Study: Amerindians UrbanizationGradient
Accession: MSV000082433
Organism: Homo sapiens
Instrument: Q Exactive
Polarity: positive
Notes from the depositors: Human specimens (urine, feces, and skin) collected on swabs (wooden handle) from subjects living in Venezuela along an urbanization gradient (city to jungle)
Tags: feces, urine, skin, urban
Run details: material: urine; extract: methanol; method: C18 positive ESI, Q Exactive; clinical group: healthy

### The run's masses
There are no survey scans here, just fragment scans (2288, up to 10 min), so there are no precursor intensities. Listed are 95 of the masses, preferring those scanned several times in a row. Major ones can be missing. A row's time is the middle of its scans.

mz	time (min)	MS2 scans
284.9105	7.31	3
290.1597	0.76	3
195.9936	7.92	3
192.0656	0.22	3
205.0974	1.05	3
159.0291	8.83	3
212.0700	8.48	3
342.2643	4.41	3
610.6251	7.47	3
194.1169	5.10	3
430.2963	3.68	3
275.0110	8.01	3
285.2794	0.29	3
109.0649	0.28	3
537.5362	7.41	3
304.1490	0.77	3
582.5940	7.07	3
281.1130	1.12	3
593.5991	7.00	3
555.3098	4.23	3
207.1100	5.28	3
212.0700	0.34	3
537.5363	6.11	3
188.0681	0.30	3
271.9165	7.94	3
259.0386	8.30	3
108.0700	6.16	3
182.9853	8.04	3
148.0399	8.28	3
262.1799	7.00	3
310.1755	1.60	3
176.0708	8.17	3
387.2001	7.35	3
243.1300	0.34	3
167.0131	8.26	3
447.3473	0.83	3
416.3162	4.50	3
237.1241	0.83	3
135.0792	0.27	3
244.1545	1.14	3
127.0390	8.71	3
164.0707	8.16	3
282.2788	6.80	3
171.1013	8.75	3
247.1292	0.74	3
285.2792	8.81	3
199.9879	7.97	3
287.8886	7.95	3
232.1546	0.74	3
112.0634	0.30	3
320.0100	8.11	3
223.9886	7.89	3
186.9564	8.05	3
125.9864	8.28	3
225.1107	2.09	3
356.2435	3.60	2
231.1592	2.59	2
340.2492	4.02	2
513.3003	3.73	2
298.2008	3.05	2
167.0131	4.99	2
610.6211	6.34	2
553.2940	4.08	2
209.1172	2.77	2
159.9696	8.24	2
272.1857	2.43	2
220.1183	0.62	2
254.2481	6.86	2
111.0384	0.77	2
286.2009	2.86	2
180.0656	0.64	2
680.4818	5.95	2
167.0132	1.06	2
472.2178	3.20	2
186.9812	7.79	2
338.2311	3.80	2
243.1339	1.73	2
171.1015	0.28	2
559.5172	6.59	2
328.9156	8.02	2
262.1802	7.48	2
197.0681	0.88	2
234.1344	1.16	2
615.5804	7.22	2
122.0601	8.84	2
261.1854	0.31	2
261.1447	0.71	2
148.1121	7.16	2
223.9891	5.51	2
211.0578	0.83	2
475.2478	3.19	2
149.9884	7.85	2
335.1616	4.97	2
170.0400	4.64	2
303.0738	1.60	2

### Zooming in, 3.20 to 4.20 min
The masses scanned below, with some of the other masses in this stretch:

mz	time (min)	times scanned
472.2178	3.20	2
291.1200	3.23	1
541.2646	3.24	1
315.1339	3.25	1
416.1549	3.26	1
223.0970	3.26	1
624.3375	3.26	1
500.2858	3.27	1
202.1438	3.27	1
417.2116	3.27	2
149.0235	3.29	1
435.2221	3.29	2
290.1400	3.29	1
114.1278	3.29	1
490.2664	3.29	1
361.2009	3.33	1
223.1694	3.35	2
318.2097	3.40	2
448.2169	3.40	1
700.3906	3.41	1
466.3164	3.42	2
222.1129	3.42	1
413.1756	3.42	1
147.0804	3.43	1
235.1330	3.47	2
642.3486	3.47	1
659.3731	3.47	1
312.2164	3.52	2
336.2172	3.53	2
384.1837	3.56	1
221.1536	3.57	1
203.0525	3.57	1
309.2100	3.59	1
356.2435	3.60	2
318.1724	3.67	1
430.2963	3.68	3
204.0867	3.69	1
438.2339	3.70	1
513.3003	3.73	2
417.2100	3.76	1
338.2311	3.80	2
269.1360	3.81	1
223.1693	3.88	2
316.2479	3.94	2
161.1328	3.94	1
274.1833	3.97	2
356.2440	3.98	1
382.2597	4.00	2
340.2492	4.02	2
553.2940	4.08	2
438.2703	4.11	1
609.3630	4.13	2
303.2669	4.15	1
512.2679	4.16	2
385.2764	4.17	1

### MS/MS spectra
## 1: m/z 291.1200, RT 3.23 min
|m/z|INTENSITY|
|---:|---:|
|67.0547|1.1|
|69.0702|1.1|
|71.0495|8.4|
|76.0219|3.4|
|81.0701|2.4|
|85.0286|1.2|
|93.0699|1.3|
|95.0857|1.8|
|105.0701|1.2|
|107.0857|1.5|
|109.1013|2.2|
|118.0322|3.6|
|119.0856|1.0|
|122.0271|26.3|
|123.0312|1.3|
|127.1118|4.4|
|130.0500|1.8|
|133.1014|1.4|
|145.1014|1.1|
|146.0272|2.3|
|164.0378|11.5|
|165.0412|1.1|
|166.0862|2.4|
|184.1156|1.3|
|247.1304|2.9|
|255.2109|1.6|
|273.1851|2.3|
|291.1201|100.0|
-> Best ion formula, uncertain: C14H20NaO5+. This ion alone may not settle the call.

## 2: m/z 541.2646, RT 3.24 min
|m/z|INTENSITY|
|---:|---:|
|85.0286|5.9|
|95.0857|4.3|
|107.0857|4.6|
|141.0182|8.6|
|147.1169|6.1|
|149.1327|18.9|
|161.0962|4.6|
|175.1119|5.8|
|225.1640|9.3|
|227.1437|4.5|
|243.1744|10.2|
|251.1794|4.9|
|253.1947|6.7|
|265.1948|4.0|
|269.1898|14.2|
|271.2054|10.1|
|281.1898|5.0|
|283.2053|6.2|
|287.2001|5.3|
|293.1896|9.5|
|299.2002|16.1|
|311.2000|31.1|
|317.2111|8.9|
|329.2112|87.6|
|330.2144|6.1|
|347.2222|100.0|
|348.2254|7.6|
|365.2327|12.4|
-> [M+H]+ of C27H40O11; a weak lead is CC12CCC(OC3OC(C(=O)O)C(O)C(O)C3O)CC1CCC1C2C(=O)CC2(C)C1CCC2(O)C(=O)CO or something close to it. Likely class: Steroids and steroid derivatives.
Ranked candidates for C27H40O11 [M+H]+: CC12CCC(OC3OC(C(=O)O)C(O)C(O)C3O)CC1CCC1C2C(=O)CC2(C)C1CCC2(O)C(=O)CO, p=33% | CC12CCC(O)CC1CCC1C2C(=O)CC2(C)C1CCC2(O)C(=O)COC1OC(C(=O)O)C(O)C(O)C1O, p=23% | not listed, p=44%
Annotated peaks: m/z 85.0286 C4H5O2+ | m/z 95.0857 C7H11+ | m/z 107.0857 C8H11+ | m/z 141.0182 C6H5O4+ | m/z 147.1169 C11H15+ | m/z 149.1327 C11H17+ | m/z 161.0962 C11H13O+ | m/z 175.1119 C12H15O+ | m/z 225.1640 C17H21+ | m/z 227.1437 C16H19O+ | m/z 243.1744 C17H23O+ | m/z 251.1794 C19H23+ | m/z 253.1947 C19H25+ | m/z 269.1898 C19H25O+ | m/z 271.2054 C19H27O+ | m/z 281.1898 C20H25O+ | m/z 283.2053 C20H27O+ | m/z 287.2001 C19H27O2+ | m/z 293.1896 C21H25O+ | m/z 299.2002 C20H27O2+ | m/z 311.2000 C21H27O2+ | m/z 317.2111 C20H29O3+ | m/z 329.2112 C21H29O3+ | m/z 347.2222 C21H31O4+ | m/z 365.2327 C21H33O5+

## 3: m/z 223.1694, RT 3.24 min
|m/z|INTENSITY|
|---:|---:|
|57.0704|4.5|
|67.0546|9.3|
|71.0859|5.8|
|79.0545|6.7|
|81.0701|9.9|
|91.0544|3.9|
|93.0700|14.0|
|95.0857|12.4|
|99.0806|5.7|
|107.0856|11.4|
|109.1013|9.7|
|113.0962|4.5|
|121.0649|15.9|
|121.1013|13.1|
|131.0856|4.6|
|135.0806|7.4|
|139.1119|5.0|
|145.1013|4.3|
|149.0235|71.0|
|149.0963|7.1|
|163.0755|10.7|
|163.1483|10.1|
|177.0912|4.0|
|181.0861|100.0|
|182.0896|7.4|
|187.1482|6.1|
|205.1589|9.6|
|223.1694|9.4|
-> Ion formula C14H23O2+; adduct and structure open. Some main peaks are unassigned, so the spectrum may be mixed.

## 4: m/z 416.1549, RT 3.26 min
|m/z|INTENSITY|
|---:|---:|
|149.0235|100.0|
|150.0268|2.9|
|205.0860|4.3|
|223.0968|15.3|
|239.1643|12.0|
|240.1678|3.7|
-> [M+NH4]+ of C18H22O10; a weak lead is CCCCOC(=O)c1ccccc1C(=O)OC1OC(C(=O)O)C(O)C(O)C1O or something close to it.
Annotated peaks: m/z 149.0235 C8H5O3+ | m/z 205.0860 C12H13O3+ | m/z 223.0968 C12H15O4+ | m/z 239.1643 C14H23O3+

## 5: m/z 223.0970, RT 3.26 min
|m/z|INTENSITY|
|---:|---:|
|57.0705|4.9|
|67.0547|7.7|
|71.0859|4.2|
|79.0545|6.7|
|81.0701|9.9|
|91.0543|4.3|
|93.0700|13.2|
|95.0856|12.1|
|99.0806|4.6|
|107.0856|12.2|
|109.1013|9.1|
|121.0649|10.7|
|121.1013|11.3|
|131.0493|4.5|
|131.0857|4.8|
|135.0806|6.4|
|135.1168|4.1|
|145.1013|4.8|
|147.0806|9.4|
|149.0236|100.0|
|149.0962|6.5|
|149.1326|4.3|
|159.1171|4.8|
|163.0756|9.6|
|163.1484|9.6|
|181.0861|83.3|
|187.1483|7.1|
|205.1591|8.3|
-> C12H15O4+; most likely C12H14O4 as [M+H]+. No structure assigned.
Annotated peaks: m/z 57.0705 C4H9+ | m/z 67.0547 C5H7+ | m/z 71.0859 C5H11+ | m/z 79.0545 C6H7+ | m/z 81.0701 C6H9+ | m/z 91.0543 C7H7+ | m/z 93.0700 C7H9+ | m/z 95.0856 C7H11+ | m/z 99.0806 C6H11O+ | m/z 107.0856 C8H11+ | m/z 109.1013 C8H13+ | m/z 121.0649 C8H9O+ | m/z 121.1013 C9H13+ | m/z 131.0493 C9H7O+ | m/z 131.0857 C10H11+ | m/z 135.0806 C9H11O+ | m/z 135.1168 C10H15+ | m/z 145.1013 C11H13+ | m/z 147.0806 C10H11O+ | m/z 149.0236 C8H5O3+ | m/z 149.0962 C10H13O+ | m/z 163.0756 C10H11O2+ | m/z 181.0861 C10H13O3+

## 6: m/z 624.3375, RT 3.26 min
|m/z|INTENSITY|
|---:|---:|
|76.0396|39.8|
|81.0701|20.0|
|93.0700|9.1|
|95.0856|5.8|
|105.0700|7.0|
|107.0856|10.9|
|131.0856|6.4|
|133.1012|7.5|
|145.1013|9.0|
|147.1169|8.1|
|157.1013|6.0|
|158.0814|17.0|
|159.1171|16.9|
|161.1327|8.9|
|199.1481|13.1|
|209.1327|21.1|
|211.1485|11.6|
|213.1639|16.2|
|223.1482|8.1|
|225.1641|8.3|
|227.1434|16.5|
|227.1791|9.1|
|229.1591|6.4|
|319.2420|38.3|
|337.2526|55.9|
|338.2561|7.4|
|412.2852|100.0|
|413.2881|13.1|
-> [M+H-H2O]+ of C32H51NO12; a weak lead is CC(CCC(=O)NCC(=O)O)C1CCC2C3C(O)CC4CC(OC5OC(C(=O)O)C(O)C(O)C5O)CCC4(C)C3CC(O)C12C or something close to it. Likely class: Steroids and steroid derivatives.
Ranked candidates for C32H51NO12 [M+H-H2O]+: CC(CCC(=O)NCC(=O)O)C1CCC2C3C(O)CC4CC(OC5OC(C(=O)O)C(O)C(O)C5O)CCC4(C)C3CC(O)C12C, p=12% | CC(CCC(=O)NCC(=O)O)C1CCC2C3C(O)CC4CC(O)CCC4(C)C3CC(OC3OC(C(=O)O)C(O)C(O)C3O)C12C (in silico), p=6% | CC(CCC(=O)NCC(=O)O)C1CCC2C3CCC4CC(OC5OC(C(=O)O)C(O)C(O)C5O)CC(O)C4(C)C3CC(O)C12C, p=5% | not listed, p=77%
Annotated peaks: m/z 76.0396 C2H6NO2+ | m/z 81.0701 C6H9+ | m/z 93.0700 C7H9+ | m/z 95.0856 C7H11+ | m/z 105.0700 C8H9+ | m/z 107.0856 C8H11+ | m/z 131.0856 C10H11+ | m/z 133.1012 C10H13+ | m/z 145.1013 C11H13+ | m/z 147.1169 C11H15+ | m/z 157.1013 C12H13+ | m/z 158.0814 C7H12NO3+ | m/z 159.1171 C12H15+ | m/z 161.1327 C12H17+ | m/z 199.1481 C15H19+ | m/z 209.1327 C16H17+ | m/z 211.1485 C16H19+ | m/z 213.1639 C16H21+ | m/z 223.1482 C17H19+ | m/z 225.1641 C17H21+ | m/z 227.1434 C16H19O+ | m/z 227.1791 C17H23+ | m/z 229.1591 C16H21O+ | m/z 319.2420 C24H31+ | m/z 337.2526 C24H33O+ | m/z 412.2852 C26H38NO3+

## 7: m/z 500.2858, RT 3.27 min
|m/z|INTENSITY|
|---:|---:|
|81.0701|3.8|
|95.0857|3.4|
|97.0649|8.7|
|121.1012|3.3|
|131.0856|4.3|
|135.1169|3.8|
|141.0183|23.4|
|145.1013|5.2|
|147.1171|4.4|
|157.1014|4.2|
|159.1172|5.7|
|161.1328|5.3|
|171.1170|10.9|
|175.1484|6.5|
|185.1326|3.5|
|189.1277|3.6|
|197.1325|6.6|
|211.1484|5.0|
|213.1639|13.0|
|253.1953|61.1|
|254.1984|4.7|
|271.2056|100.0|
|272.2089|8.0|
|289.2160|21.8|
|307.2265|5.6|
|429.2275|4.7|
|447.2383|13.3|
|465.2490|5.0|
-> [M+NH4]+ of C25H38O9; a weak lead is 11-beta-hydroxyandrosterone-3-glucuronide, CC12CC(O)C3C(CCC4CC(OC5OC(C(=O)O)C(O)C(O)C5O)CCC43C)C1CCC2=O or something close to it.
Ranked candidates for C25H38O9 [M+NH4]+: 11-beta-hydroxyandrosterone-3-glucuronide, CC12CC(O)C3C(CCC4CC(OC5OC(C(=O)O)C(O)C(O)C5O)CCC43C)C1CCC2=O, p=41% | CC12CCC3C(CCC4CC(OC5OC(C(=O)O)C(O)C(O)C5O)CC(O)C43C)C1CCC2=O, p=7% | not listed, p=52%
Annotated peaks: m/z 97.0649 C6H9O+ | m/z 131.0856 C10H11+ | m/z 141.0183 C6H5O4+ | m/z 145.1013 C11H13+ | m/z 147.1171 C11H15+ | m/z 157.1014 C12H13+ | m/z 159.1172 C12H15+ | m/z 161.1328 C12H17+ | m/z 171.1170 C13H15+ | m/z 175.1484 C13H19+ | m/z 197.1325 C15H17+ | m/z 211.1484 C16H19+ | m/z 213.1639 C16H21+ | m/z 253.1953 C19H25+ | m/z 271.2056 C19H27O+ | m/z 289.2160 C19H29O2+ | m/z 307.2265 C19H31O3+ | m/z 429.2275 C25H33O6+ | m/z 447.2383 C25H35O7+ | m/z 465.2490 C25H37O8+

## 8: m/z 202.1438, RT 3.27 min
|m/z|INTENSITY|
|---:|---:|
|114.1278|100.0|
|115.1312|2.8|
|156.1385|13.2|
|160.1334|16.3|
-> Likely N-Acetylaminooctanoic acid, CCCCCCC(NC(C)=O)C(=O)O (C10H19NO3, [M+H]+). Likely class: Carboxylic acids and derivatives.
Ranked candidates for C10H19NO3 [M+H]+: N-Acetylaminooctanoic acid, CCCCCCC(NC(C)=O)C(=O)O, p=73% | not listed, p=27%
Annotated peaks: m/z 114.1278 C7H16N+ | m/z 156.1385 C9H18NO+ | m/z 160.1334 C8H18NO2+

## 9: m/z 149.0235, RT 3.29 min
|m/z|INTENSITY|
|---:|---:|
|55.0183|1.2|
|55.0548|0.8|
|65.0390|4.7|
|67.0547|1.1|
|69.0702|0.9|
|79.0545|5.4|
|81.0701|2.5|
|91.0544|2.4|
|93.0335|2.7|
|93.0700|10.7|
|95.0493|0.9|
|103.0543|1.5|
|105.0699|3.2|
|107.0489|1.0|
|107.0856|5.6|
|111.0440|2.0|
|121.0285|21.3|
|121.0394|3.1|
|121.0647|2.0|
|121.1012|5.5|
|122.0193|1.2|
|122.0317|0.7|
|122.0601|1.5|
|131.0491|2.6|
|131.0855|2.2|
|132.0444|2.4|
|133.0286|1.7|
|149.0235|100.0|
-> Ion formula C8H5O3+; adduct and structure open.

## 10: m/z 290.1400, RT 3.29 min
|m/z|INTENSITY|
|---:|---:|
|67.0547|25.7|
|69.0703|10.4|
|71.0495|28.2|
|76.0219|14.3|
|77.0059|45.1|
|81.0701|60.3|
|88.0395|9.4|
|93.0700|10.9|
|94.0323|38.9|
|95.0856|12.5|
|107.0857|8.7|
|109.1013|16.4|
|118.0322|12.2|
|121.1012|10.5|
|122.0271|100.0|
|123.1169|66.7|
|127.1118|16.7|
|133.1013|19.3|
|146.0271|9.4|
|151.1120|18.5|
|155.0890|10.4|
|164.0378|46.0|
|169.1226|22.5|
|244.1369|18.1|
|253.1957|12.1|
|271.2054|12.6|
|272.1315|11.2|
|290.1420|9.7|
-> Best ion formula, uncertain: C13H24NO4S+.
Annotated peaks: m/z 67.0547 C5H7+ | m/z 69.0703 C5H9+ | m/z 71.0495 C4H7O+ | m/z 76.0219 C2H6NS+ | m/z 77.0059 C2H5OS+ | m/z 81.0701 C6H9+ | m/z 88.0395 C3H6NO2+ | m/z 93.0700 C7H9+ | m/z 94.0323 C2H8NOS+ | m/z 95.0856 C7H11+ | m/z 107.0857 C8H11+ | m/z 109.1013 C8H13+ | m/z 118.0322 C4H8NOS+ | m/z 121.1012 C9H13+ | m/z 122.0271 C3H8NO2S+ | m/z 123.1169 C9H15+ | m/z 127.1118 C8H15O+ | m/z 133.1013 C10H13+ | m/z 146.0271 C5H8NO2S+ | m/z 151.1120 C10H15O+ | m/z 155.0890 C9H15S+ | m/z 164.0378 C5H10NO3S+ | m/z 169.1226 C10H17O2+ | m/z 244.1369 C12H22NO2S+ | m/z 272.1315 C13H22NO3S+ | m/z 290.1420 C13H24NO4S+ precursor

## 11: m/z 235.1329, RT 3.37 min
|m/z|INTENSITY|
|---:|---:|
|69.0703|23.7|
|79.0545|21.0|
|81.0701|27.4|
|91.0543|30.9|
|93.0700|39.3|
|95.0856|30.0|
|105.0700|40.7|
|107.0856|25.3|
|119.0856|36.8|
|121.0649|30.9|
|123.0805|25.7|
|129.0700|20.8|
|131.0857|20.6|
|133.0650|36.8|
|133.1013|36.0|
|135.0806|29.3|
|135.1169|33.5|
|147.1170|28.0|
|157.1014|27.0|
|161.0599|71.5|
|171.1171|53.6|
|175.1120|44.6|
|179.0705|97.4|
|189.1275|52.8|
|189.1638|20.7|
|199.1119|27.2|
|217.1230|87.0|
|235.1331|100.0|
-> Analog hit: Terrecyclic Acid | C=C1C(=O)CC2C3CCC(C(=O)O)C12CC3(C)C | [M+H]+ | delta -14.0157 | -CH2. (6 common, 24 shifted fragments) That gives C14H18O3 ([M+H]+). The scaffold is a hypothesis.
Annotated peaks: m/z 79.0545 C6H7+ | m/z 81.0701 C6H9+ | m/z 91.0543 C7H7+ | m/z 93.0700 C7H9+ | m/z 95.0856 C7H11+ | m/z 105.0700 C8H9+ | m/z 107.0856 C8H11+ | m/z 119.0856 C9H11+ | m/z 123.0805 C8H11O+ | m/z 129.0700 C10H9+ | m/z 131.0857 C10H11+ | m/z 133.0650 C9H9O+ | m/z 133.1013 C10H13+ | m/z 135.1169 C10H15+ | m/z 147.1170 C11H15+ | m/z 157.1014 C12H13+ | m/z 161.0599 C10H9O2+ | m/z 171.1171 C13H15+ | m/z 175.1120 C12H15O+ | m/z 179.0705 C10H11O3+ | m/z 189.1275 C13H17O+ | m/z 199.1119 C14H15O+ | m/z 217.1230 C14H17O2+ | m/z 235.1331 C14H19O3+ precursor

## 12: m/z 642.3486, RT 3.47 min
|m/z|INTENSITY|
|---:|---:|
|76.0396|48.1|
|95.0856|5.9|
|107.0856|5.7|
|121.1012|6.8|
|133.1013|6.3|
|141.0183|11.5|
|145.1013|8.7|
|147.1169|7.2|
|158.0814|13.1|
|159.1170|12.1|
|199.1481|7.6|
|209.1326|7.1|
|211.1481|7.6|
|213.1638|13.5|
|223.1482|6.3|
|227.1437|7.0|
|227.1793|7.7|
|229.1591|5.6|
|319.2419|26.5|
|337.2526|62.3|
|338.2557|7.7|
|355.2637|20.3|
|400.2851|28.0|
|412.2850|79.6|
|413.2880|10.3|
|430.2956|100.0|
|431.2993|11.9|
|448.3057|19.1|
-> [M+H]+ of C32H51NO12; a weak lead is CC(CCC(=O)NCC(=O)O)C1CCC2C3C(O)CC4CC(OC5OC(C(=O)O)C(O)C(O)C5O)CCC4(C)C3CC(O)C12C or something close to it. Likely class: Steroids and steroid derivatives.
Ranked candidates for C32H51NO12 [M+H]+: CC(CCC(=O)NCC(=O)O)C1CCC2C3C(O)CC4CC(OC5OC(C(=O)O)C(O)C(O)C5O)CCC4(C)C3CC(O)C12C, p=9% | CC(CCC(=O)NCC(=O)O)C1CCC2C3CCC4CC(OC5OC(C(=O)O)C(O)C(O)C5O)CC(O)C4(C)C3CC(O)C12C, p=4% | CC(CCC(=O)NCC(=O)O)C1CCC2C3C(O)CC4CC(O)CCC4(C)C3CC(OC3OC(C(=O)O)C(O)C(O)C3O)C12C (in silico), p=3% | not listed, p=84%
Annotated peaks: m/z 76.0396 C2H6NO2+ | m/z 95.0856 C7H11+ | m/z 107.0856 C8H11+ | m/z 121.1012 C9H13+ | m/z 133.1013 C10H13+ | m/z 141.0183 C6H5O4+ | m/z 145.1013 C11H13+ | m/z 147.1169 C11H15+ | m/z 158.0814 C7H12NO3+ | m/z 159.1170 C12H15+ | m/z 199.1481 C15H19+ | m/z 209.1326 C16H17+ | m/z 211.1481 C16H19+ | m/z 213.1638 C16H21+ | m/z 223.1482 C17H19+ | m/z 227.1437 C16H19O+ | m/z 227.1793 C17H23+ | m/z 229.1591 C16H21O+ | m/z 319.2419 C24H31+ | m/z 337.2526 C24H33O+ | m/z 355.2637 C24H35O2+ | m/z 400.2851 C25H38NO3+ | m/z 412.2850 C26H38NO3+ | m/z 430.2956 C26H40NO4+ | m/z 448.3057 C26H42NO5+

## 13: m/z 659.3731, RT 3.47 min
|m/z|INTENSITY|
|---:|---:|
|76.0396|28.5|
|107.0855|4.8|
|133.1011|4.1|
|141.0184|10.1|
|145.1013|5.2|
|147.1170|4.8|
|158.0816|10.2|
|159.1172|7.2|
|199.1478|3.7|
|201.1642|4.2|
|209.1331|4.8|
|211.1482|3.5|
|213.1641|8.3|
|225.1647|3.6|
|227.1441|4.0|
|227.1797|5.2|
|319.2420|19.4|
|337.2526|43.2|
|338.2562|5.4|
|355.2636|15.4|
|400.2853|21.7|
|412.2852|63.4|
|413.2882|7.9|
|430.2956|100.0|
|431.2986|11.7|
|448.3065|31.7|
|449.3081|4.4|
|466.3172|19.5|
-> Comes out with scan 12, and the two masses fit one molecule, C32H51NO12, as [M+H]+ there and [M+NH4]+ here. So this ion is probably C32H55N2O12+.
Ranked candidates for C32H51NO12 [M+NH4]+: CC(CCC(=O)NCC(=O)O)C1CCC2C3CCC4CC(OC5OC(C(=O)O)C(O)C(O)C5O)CC(O)C4(C)C3CC(O)C12C, p=5% | CC(CCC(=O)NCC(=O)O)C1CCC2C3C(O)CC4CC(OC5OC(C(=O)O)C(O)C(O)C5O)CCC4(C)C3CC(O)C12C, p=4% | CC(CCC(=O)NCC(=O)O)C1CCC2C3C(OC4OC(C(=O)O)C(O)C(O)C4O)C(O)C4CC(O)CCC4(C)C3CCC12C (in silico), p=3% | not listed, p=88%
Annotated peaks: m/z 76.0396 C2H6NO2+ | m/z 107.0855 C8H11+ | m/z 133.1011 C10H13+ | m/z 141.0184 C6H5O4+ | m/z 145.1013 C11H13+ | m/z 147.1170 C11H15+ | m/z 158.0816 C7H12NO3+ | m/z 159.1172 C12H15+ | m/z 201.1642 C15H21+ | m/z 209.1331 C16H17+ | m/z 213.1641 C16H21+ | m/z 227.1797 C17H23+ | m/z 319.2420 C24H31+ | m/z 337.2526 C24H33O+ | m/z 355.2636 C24H35O2+ | m/z 400.2853 C25H38NO3+ | m/z 430.2956 C26H40NO4+ | m/z 448.3065 C26H42NO5+ | m/z 466.3172 C26H44NO6+

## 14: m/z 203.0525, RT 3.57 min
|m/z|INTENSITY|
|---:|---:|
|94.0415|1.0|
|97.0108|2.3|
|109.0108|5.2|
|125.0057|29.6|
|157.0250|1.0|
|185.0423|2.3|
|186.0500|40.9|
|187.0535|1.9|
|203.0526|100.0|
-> Diphenylsulfoxide, C12H10OS, [M+H]+, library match (level 2). SMILES O=S(c1ccccc1)c1ccccc1.
Annotated peaks: m/z 97.0108 C5H5S+ | m/z 109.0108 C6H5S+ | m/z 125.0057 C6H5OS+ from *S(=O)c1ccccc1 | m/z 185.0423 C12H9S+ | m/z 186.0500 C12H10S+• | m/z 203.0526 C12H11OS+ precursor

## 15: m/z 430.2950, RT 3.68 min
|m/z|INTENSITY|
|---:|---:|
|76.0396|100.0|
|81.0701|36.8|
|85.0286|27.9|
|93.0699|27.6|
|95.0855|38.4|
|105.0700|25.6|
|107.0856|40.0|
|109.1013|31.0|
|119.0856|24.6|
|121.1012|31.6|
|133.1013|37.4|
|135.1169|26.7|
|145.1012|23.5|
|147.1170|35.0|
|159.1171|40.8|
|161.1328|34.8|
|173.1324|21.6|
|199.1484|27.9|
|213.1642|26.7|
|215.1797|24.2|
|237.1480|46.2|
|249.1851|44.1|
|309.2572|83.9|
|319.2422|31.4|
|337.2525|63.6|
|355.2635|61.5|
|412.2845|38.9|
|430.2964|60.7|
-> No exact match. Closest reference: glycohyocholic acid, CC(CCC(=O)NCC(=O)O)C1CCC2C3C(O)C(O)C4CC(O)CCC4(C)C3CCC12C ([M+H-H2O]+ 448.3057), shifted by -18.0106 (-H2O). 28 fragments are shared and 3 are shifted. That gives C26H40NO4+. The formula is firmer than the structure.
Annotated peaks: m/z 76.0396 C2H6NO2+ | m/z 81.0701 C6H9+ | m/z 95.0855 C7H11+ | m/z 105.0700 C8H9+ | m/z 107.0856 C8H11+ | m/z 109.1013 C8H13+ | m/z 119.0856 C9H11+ | m/z 121.1012 C9H13+ | m/z 133.1013 C10H13+ | m/z 135.1169 C10H15+ | m/z 145.1012 C11H13+ | m/z 147.1170 C11H15+ | m/z 159.1171 C12H15+ | m/z 161.1328 C12H17+ | m/z 173.1324 C13H17+ | m/z 199.1484 C15H19+ | m/z 213.1642 C16H21+ | m/z 215.1797 C16H23+ | m/z 309.2572 C23H33+ | m/z 319.2422 C24H31+ | m/z 337.2525 C24H33O+ | m/z 355.2635 C24H35O2+ | m/z 412.2845 C26H38NO3+ | m/z 430.2964 C26H40NO4+ precursor

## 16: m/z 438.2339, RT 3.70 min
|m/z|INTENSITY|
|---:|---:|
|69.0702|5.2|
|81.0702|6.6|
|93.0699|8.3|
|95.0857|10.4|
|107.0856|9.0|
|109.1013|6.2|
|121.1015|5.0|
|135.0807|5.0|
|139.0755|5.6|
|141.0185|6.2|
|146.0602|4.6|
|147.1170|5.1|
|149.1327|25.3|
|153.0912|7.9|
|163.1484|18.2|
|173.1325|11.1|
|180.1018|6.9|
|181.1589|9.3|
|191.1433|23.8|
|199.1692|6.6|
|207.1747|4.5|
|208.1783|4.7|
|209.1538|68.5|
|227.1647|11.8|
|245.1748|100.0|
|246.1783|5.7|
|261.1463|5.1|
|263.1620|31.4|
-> C19H36NO10+; most likely C19H32O10 as [M+NH4]+. No structure assigned.
Annotated peaks: m/z 69.0702 C5H9+ | m/z 81.0702 C6H9+ | m/z 93.0699 C7H9+ | m/z 95.0857 C7H11+ | m/z 107.0856 C8H11+ | m/z 109.1013 C8H13+ | m/z 121.1015 C9H13+ | m/z 135.0807 C9H11O+ | m/z 139.0755 C8H11O2+ | m/z 141.0185 C6H5O4+ | m/z 147.1170 C11H15+ | m/z 149.1327 C11H17+ | m/z 153.0912 C9H13O2+ | m/z 163.1484 C12H19+ | m/z 173.1325 C13H17+ | m/z 180.1018 C10H14NO2+ | m/z 181.1589 C12H21O+ | m/z 191.1433 C13H19O+ | m/z 199.1692 C12H23O2+ | m/z 207.1747 C14H23O+ | m/z 209.1538 C13H21O2+ | m/z 227.1647 C13H23O3+ | m/z 245.1748 C13H25O4+

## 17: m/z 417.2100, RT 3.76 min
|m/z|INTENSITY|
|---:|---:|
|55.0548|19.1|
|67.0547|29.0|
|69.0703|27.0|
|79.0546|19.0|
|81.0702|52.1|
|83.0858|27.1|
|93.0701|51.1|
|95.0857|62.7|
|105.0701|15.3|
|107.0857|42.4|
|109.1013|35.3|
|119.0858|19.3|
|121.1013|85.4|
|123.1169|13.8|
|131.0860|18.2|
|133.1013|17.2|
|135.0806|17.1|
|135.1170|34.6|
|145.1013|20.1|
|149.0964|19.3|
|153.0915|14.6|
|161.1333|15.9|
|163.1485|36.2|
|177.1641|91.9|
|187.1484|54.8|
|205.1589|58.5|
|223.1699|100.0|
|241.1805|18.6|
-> Best ion formula, uncertain: C20H33O9+.
Annotated peaks: m/z 55.0548 C4H7+ | m/z 67.0547 C5H7+ | m/z 69.0703 C5H9+ | m/z 79.0546 C6H7+ | m/z 81.0702 C6H9+ | m/z 83.0858 C6H11+ | m/z 93.0701 C7H9+ | m/z 95.0857 C7H11+ | m/z 105.0701 C8H9+ | m/z 107.0857 C8H11+ | m/z 109.1013 C8H13+ | m/z 119.0858 C9H11+ | m/z 121.1013 C9H13+ | m/z 123.1169 C9H15+ | m/z 131.0860 C10H11+ | m/z 133.1013 C10H13+ | m/z 135.0806 C9H11O+ | m/z 135.1170 C10H15+ | m/z 145.1013 C11H13+ | m/z 149.0964 C10H13O+ | m/z 153.0915 C9H13O2+ | m/z 161.1333 C12H17+ | m/z 163.1485 C12H19+ | m/z 177.1641 C13H21+ | m/z 187.1484 C14H19+ | m/z 205.1589 C14H21O+ | m/z 223.1699 C14H23O2+ | m/z 241.1805 C14H25O3+

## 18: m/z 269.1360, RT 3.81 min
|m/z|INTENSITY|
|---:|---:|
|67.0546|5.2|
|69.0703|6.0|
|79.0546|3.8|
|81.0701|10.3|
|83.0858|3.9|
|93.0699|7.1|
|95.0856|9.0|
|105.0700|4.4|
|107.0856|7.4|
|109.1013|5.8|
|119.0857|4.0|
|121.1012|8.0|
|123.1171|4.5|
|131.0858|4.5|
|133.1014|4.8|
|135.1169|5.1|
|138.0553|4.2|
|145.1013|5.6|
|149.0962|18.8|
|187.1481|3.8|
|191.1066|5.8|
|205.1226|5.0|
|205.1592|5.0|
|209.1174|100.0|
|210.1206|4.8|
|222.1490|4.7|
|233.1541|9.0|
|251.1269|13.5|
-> Best ion formula, uncertain: C12H22NaO5+.
Annotated peaks: m/z 67.0546 C5H7+ | m/z 69.0703 C5H9+ | m/z 81.0701 C6H9+ | m/z 93.0699 C7H9+ | m/z 95.0856 C7H11+ | m/z 105.0700 C8H9+ | m/z 107.0856 C8H11+ | m/z 109.1013 C8H13+ | m/z 121.1012 C9H13+ | m/z 123.1171 C9H15+ | m/z 131.0858 C10H11+ | m/z 133.1014 C10H13+ | m/z 135.1169 C10H15+ | m/z 145.1013 C11H13+ | m/z 149.0962 C10H13O+ | m/z 191.1066 C12H15O2+ | m/z 209.1174 C12H17O3+ | m/z 251.1269 C12H20NaO4+

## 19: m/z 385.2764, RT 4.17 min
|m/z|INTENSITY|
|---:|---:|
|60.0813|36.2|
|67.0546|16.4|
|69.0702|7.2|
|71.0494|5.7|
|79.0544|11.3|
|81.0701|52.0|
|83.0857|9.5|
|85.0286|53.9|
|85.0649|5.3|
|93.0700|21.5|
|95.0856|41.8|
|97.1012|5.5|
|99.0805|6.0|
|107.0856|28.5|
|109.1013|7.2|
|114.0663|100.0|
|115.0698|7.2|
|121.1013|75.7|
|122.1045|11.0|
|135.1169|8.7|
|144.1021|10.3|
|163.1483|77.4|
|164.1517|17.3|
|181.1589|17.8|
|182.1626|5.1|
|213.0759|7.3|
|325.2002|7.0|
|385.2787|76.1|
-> Fragments with one fitting formula: 163.1483 C12H19+, 135.1169 C10H15+, 121.1013 C9H13+, 109.1013 C8H13+, 107.0856 C8H11+, 97.1012 C7H13+, 95.0856 C7H11+, 93.0700 C7H9+, 85.0286 C4H5O2+, 83.0857 C6H11+, 81.0701 C6H9+, 79.0544 C6H7+, 71.0494 C4H7O+, 69.0702 C5H9+, 67.0546 C5H7+, 60.0813 C3H10N+. Possible markers: 85.0286 (the acylcarnitine marker).

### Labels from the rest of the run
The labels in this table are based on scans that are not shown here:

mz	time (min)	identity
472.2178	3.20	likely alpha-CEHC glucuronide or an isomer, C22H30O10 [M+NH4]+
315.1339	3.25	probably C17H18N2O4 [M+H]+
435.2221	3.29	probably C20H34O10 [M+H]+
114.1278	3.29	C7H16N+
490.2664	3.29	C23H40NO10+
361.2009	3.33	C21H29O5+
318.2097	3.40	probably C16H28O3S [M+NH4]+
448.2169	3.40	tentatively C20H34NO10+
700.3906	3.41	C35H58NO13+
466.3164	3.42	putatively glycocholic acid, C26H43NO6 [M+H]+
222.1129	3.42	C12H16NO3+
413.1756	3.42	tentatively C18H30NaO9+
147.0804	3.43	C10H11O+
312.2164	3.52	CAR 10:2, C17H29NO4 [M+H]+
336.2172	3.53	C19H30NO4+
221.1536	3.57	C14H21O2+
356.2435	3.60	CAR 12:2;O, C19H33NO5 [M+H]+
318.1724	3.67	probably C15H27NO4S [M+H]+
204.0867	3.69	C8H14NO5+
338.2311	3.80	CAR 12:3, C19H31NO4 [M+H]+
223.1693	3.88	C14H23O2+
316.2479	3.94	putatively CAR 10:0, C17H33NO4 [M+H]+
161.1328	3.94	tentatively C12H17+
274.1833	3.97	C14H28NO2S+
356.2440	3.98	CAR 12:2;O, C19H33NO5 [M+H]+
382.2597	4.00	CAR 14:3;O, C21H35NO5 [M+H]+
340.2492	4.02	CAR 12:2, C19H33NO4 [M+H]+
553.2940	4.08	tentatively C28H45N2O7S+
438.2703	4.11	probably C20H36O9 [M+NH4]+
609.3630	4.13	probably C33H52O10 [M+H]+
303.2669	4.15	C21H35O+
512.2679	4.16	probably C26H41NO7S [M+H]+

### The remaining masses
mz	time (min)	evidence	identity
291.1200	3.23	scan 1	tentatively C14H20NaO5+
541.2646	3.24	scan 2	tentatively CC12CCC(OC3OC(C(=O)O)C(O)C(O)C3O)CC1CCC1C2C(=O)CC2(C)C1CCC2(O)C(=O)CO or an isomer, C27H40O11 [M+H]+
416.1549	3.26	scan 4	tentatively CCCCOC(=O)c1ccccc1C(=O)OC1OC(C(=O)O)C(O)C(O)C1O or an isomer, C18H22O10 [M+NH4]+, usually a lab contaminant
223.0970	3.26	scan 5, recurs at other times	probably C12H14O4 [M+H]+ (perhaps background, or a peak's tail)
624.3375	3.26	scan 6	tentatively CC(CCC(=O)NCC(=O)O)C1CCC2C3C(O)CC4CC(OC5OC(C(=O)O)C(O)C(O)C5O)CCC4(C)C3CC(O)C12C or an isomer, C32H51NO12 [M+H-H2O]+
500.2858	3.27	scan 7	tentatively 11-beta-hydroxyandrosterone-3-glucuronide or an isomer, C25H38O9 [M+NH4]+
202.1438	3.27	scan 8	likely N-Acetylaminooctanoic acid, C10H19NO3 [M+H]+
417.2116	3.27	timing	probably [M+H-H2O]+ of the molecule that gives 435.2221 (C20H34O10)
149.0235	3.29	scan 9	probably C8H5O3+
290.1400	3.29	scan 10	tentatively C13H24NO4S+
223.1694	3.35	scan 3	probably C14H23O2+ (the spectrum may be mixed)
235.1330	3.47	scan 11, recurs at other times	probably C14H18O3 [M+H]+ (perhaps background, or a peak's tail)
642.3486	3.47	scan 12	tentatively CC(CCC(=O)NCC(=O)O)C1CCC2C3C(O)CC4CC(OC5OC(C(=O)O)C(O)C(O)C5O)CCC4(C)C3CC(O)C12C or an isomer, C32H51NO12 [M+H]+
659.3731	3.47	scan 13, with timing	probably [M+NH4]+ of the molecule that gives 642.3486 (C32H51NO12)
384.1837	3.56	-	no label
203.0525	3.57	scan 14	putatively Diphenylsulfoxide, C12H10OS [M+H]+, usually a lab contaminant
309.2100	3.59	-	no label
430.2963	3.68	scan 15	C26H40NO4+
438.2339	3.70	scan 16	probably C19H32O10 [M+NH4]+
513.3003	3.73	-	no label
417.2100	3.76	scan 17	tentatively C20H33O9+
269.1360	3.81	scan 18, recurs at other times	tentatively C12H22NaO5+ (perhaps background, or a peak's tail)
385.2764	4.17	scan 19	no label

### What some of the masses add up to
- At 3.29 min, 2 masses probably come from one molecule, C20H34O10: 435.2221 [M+H]+ and 417.2116 [M+H-H2O]+.
- At 3.47 min, 2 masses probably come from one molecule, tentatively CC(CCC(=O)NCC(=O)O)C1CCC2C3C(O)CC4CC(OC5OC(C(=O)O)C(O)C(O)C5O)CCC4(C)C3CC(O)C12C or an isomer (C32H51NO12): 642.3486 [M+H]+ and 659.3731 [M+NH4]+.